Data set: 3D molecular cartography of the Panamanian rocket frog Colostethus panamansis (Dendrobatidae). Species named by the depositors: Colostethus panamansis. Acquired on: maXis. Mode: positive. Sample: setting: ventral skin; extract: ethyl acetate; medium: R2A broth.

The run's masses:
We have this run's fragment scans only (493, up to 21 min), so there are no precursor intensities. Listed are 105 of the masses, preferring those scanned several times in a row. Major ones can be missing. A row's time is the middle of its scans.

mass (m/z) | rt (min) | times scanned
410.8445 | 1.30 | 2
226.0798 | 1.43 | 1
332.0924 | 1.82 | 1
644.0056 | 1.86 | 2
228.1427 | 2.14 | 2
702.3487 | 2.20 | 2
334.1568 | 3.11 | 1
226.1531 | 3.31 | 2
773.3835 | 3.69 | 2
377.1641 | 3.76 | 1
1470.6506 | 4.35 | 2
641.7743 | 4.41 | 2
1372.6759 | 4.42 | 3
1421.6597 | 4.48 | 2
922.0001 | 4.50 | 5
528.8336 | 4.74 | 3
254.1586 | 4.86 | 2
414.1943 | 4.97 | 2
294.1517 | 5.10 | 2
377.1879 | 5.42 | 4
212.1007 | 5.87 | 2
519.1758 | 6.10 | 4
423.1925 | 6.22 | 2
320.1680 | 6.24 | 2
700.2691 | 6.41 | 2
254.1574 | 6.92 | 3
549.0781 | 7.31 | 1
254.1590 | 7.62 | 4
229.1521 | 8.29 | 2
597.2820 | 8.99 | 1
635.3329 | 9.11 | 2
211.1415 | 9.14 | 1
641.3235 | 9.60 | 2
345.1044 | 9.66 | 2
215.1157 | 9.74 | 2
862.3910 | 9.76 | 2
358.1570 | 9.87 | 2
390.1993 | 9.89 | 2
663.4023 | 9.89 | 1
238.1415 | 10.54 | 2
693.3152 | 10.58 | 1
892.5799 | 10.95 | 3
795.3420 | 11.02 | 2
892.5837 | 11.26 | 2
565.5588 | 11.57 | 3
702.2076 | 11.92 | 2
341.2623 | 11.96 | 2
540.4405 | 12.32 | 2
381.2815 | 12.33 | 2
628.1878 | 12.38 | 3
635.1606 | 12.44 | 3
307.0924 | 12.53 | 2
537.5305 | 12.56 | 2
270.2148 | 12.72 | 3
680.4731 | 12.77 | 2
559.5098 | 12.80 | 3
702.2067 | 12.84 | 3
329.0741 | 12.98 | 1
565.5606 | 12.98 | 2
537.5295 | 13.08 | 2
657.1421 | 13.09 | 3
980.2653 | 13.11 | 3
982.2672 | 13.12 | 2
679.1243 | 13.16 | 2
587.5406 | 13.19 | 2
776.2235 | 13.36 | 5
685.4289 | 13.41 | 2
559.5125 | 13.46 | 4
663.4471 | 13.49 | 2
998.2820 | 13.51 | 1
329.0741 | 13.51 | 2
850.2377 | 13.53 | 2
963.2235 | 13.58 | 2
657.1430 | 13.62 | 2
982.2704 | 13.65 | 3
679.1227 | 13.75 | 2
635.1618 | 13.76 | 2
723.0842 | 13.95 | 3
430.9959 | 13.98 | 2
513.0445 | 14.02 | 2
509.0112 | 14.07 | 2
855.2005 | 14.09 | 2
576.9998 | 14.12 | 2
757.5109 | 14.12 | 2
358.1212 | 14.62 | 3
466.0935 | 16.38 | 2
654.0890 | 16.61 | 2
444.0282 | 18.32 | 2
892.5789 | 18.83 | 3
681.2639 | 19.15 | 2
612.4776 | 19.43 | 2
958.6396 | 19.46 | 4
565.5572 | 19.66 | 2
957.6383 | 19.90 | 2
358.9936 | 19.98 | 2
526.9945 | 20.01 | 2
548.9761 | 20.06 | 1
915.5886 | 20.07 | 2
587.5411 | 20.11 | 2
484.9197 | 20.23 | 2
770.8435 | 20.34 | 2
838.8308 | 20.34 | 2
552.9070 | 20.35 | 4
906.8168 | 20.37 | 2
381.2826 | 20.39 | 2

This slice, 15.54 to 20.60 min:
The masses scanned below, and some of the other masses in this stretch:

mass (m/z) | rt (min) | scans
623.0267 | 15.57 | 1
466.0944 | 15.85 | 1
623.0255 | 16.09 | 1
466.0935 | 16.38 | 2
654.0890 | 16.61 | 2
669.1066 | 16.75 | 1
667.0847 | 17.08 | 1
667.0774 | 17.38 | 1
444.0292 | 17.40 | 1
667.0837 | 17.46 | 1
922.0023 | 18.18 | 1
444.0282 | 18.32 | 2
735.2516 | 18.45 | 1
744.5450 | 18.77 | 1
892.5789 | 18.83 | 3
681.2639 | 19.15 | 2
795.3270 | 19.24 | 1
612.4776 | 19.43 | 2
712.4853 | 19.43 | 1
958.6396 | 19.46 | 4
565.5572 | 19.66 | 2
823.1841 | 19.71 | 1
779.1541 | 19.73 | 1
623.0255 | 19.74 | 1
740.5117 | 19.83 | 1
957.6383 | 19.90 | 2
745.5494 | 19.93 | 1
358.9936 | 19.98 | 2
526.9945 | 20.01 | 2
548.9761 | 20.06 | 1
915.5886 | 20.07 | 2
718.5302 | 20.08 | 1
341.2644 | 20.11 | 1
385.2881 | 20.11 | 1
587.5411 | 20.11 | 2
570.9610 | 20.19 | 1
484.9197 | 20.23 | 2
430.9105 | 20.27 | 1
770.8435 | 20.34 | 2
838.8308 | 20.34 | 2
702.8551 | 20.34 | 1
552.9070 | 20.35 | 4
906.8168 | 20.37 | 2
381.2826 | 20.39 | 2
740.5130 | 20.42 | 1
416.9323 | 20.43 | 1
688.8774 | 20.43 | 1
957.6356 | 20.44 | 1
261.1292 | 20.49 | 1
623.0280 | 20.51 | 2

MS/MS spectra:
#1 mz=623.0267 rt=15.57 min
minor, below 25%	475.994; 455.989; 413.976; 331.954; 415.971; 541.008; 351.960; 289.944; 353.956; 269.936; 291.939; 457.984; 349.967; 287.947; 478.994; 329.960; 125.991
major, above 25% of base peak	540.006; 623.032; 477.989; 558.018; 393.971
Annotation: Reads as inorganic or metal-containing ion. (p = 0.80)

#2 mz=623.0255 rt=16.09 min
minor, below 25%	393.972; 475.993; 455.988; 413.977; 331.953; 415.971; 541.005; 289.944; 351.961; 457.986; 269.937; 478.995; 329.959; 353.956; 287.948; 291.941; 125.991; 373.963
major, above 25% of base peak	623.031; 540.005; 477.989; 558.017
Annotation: Reads as inorganic or metal-containing ion. (p = 0.80)

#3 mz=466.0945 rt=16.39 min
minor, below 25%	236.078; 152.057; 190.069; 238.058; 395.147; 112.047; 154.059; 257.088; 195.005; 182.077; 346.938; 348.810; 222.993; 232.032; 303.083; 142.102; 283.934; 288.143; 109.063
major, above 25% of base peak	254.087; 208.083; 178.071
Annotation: Likely formula C14H20N5O11P ([M+H]+, ion C14H21N5O11P+). (p = 0.80). Class: Purine nucleotides. A better scan would help confirm this.
Chance of each structure for C14H20N5O11P [M+H]+:
  0.14 O=C(O)C(CCO)Nc1nc2c(ncn2C2OC(COP(=O)(O)O)C(O)C2O)c(=O)[nH]1
  0.05 CC(Nc1nc2c(ncn2C2OC(COP(=O)(O)O)C(O)C2O)c(=O)[nH]1)C(O)C(=O)O (in silico)
  0.81 something else
Fragment ions:
  m/z 182.077 C4H12N3O5+

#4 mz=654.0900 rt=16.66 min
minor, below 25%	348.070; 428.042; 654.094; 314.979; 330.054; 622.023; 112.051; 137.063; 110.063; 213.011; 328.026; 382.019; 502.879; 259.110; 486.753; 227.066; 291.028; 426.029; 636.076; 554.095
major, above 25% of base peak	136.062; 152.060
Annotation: Tentative composition C19H26N7O15P2+. A better scan would help confirm this. (p = 0.59).
Chance of each structure for C19H25N7O15P2 [M+H]+:
  0.12 Nc1ncnc2c1ncn2C1OC(CO)C(OP(=O)(O)OCC2OC(n3ccc(=O)[nH]c3=O)C(O)C2OP(=O)(O)O)C1O
  0.03 Nc1ncnc2c1ncn2C1OC(COP(=O)(O)OP(=O)(O)OCC2OC(n3ccc(=O)[nH]c3=O)C(O)C2O)C(O)C1O
  0.85 something else

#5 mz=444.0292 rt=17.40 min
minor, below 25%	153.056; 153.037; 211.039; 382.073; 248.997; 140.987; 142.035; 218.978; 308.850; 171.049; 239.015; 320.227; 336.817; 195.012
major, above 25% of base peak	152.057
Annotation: No confident match or formula.

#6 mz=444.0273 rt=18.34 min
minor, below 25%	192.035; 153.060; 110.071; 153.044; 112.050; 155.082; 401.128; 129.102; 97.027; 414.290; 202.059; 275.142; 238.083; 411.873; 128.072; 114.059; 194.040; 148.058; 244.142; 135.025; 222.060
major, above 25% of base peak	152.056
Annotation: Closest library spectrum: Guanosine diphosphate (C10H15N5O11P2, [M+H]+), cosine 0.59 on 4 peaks; too weak to name it.

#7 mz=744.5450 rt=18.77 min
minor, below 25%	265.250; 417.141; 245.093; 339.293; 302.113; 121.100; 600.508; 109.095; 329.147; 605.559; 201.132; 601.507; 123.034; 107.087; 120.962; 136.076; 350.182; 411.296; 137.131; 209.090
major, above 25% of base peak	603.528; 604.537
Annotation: Mass differences fit C2H8NO4P to 603.528. By mass alone: 107.087 C8H11+.

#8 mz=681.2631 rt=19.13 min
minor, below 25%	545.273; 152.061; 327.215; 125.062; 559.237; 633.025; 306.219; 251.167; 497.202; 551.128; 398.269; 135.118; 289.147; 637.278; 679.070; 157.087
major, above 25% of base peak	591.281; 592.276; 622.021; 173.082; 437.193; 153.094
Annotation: Mass differences fit CO2 to 637.278. By mass alone: 135.118 C10H15+.

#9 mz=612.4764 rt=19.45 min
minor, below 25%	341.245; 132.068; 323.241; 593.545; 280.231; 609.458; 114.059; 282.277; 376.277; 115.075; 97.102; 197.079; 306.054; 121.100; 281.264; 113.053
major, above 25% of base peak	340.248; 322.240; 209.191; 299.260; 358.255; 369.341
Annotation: Formula candidates: C35H67NO5P+, score 0.09. By mass alone: 97.102 C7H13+.

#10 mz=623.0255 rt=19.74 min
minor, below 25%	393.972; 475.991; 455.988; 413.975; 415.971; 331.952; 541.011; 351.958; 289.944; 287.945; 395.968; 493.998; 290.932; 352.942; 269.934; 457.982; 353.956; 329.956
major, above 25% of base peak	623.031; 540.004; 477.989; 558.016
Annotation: Reads as inorganic or metal-containing ion. (p = 0.80)

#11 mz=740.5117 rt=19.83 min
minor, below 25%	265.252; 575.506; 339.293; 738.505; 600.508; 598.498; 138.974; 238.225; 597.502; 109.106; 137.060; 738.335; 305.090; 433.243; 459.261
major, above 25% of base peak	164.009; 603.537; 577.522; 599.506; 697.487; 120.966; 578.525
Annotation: Tentative composition C39H76NNaO8P+. A better scan would help confirm this. (p = 0.50).
Fragment ions:
  m/z 137.060 C8H9O2+
  m/z 599.506 C37H68NaO4+
  m/z 603.537 C37H72NaO4+

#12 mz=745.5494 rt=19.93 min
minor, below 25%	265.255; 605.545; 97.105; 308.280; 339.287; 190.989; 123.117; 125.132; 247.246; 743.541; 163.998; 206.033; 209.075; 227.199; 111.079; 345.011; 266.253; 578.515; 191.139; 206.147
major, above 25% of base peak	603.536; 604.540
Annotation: Formula candidates: C40H78N2O8P+, score 0.09. By mass alone: 125.132 C9H17+.

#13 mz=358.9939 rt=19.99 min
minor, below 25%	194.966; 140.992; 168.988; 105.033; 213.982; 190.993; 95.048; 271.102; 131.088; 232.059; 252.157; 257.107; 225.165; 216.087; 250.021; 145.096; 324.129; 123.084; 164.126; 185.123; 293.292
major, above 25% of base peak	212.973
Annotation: Reads as inorganic or metal-containing ion. A better scan would help confirm this. (p = 0.73)

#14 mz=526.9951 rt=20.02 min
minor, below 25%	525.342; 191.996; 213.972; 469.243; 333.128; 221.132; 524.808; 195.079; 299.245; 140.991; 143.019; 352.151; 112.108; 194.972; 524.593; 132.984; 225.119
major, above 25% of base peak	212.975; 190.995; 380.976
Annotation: Reads as inorganic or metal-containing ion. (p = 0.80)

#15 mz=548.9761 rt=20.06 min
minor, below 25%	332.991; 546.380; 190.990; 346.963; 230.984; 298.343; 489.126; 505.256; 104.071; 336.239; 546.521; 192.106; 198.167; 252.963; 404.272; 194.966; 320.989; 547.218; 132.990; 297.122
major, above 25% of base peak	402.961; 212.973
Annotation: By mass alone: 104.071 C4H10NO2+.

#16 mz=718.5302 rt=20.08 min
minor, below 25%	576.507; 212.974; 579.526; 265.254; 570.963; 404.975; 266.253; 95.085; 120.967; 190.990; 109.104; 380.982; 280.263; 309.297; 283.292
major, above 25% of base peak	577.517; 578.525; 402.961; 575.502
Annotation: A weak lead: PE 34:1, C39H76NO8P, [M+H]+. A better scan would help confirm this. (p = 0.68).
Fragment ions:
  m/z 95.085 C7H11+
  m/z 120.967 C2H2O4P+
  m/z 265.254 C18H33O+
  m/z 576.507 C33H71NO4P+
  m/z 577.517 C37H69O4+
  m/z 578.525 C33H73NO4P+

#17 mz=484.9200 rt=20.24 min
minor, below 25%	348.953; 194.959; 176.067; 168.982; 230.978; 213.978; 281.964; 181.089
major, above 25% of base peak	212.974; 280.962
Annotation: Reads as inorganic or metal-containing ion. (p = 0.80)

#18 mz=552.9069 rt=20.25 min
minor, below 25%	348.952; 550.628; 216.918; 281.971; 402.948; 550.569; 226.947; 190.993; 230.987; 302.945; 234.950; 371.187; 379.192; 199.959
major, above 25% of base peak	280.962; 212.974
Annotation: Reads as inorganic or metal-containing ion. (p = 0.80)

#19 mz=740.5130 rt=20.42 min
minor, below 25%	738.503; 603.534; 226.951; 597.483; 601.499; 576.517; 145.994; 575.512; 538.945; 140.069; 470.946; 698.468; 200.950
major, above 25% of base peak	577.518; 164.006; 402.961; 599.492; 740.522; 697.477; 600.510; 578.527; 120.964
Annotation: A weak lead: PE 34:1, C39H76NO8P, [M+Na]+. Another ion of the same compound would help confirm this. (p = 0.51).
Fragment ions:
  m/z 164.006 C2H8NNaO4P+
  m/z 603.534 C37H72NaO4+
  m/z 697.477 C37H71NaO8P+
  m/z 698.468 C36H70NNaO8P+
  m/z 740.522 precursor

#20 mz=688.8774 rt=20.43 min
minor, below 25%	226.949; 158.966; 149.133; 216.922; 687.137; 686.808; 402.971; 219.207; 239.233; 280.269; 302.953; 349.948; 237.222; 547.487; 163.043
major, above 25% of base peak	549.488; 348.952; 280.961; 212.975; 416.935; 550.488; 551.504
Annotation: Reads as inorganic or metal-containing ion. (p = 0.80)

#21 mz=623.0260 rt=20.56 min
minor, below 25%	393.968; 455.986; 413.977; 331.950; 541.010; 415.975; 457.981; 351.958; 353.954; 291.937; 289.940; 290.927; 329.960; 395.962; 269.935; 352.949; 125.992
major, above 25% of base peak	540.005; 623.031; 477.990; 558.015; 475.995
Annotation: Reads as inorganic or metal-containing ion. (p = 0.80)

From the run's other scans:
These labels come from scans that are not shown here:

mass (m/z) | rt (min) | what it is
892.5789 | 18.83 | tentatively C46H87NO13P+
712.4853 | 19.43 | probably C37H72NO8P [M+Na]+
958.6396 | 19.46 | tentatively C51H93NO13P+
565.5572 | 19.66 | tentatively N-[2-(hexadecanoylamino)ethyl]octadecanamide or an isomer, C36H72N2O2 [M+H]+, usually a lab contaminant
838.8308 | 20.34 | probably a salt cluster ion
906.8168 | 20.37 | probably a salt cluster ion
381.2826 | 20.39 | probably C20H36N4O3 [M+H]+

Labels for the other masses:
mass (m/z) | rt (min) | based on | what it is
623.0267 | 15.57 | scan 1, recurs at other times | probably an inorganic or metal-containing ion (perhaps background, or a peak's tail)
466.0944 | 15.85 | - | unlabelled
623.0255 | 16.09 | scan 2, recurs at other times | probably an inorganic or metal-containing ion (perhaps background, or a peak's tail)
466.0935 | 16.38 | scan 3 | probably C14H20N5O11P [M+H]+
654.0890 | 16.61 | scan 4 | tentatively C19H26N7O15P2+
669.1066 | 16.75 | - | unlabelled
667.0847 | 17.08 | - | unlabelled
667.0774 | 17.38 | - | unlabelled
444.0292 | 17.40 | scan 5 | unlabelled
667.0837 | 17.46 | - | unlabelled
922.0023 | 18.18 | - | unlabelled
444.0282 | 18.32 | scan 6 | unlabelled
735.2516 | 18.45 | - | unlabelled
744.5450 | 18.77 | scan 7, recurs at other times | unlabelled (perhaps background, or a peak's tail)
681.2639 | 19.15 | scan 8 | unlabelled
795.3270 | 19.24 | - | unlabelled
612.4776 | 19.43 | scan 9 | unlabelled
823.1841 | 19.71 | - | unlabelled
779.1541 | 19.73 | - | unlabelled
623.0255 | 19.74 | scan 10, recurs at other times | probably an inorganic or metal-containing ion (perhaps background, or a peak's tail)
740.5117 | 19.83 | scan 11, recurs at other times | tentatively C39H76NNaO8P+ (perhaps background, or a peak's tail)
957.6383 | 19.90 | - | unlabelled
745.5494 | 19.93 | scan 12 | unlabelled
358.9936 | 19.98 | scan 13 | probably an inorganic or metal-containing ion
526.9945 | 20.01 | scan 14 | probably an inorganic or metal-containing ion
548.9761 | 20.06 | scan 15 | unlabelled
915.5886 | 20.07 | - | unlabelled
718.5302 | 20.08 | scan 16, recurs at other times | tentatively PE 34:1, C39H76NO8P [M+H]+ (perhaps background, or a peak's tail)
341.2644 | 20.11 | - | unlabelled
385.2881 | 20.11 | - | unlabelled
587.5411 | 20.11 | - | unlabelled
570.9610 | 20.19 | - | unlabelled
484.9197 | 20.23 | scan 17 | probably an inorganic or metal-containing ion
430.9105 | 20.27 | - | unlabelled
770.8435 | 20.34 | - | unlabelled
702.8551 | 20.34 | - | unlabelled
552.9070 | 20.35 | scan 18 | probably an inorganic or metal-containing ion
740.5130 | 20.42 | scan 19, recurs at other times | tentatively PE 34:1, C39H76NO8P [M+Na]+ (perhaps background, or a peak's tail)
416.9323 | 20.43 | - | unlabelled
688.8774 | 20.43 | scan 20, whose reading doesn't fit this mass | unlabelled
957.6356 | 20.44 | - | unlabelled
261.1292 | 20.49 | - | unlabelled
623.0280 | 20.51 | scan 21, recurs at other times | probably an inorganic or metal-containing ion (perhaps background, or a peak's tail)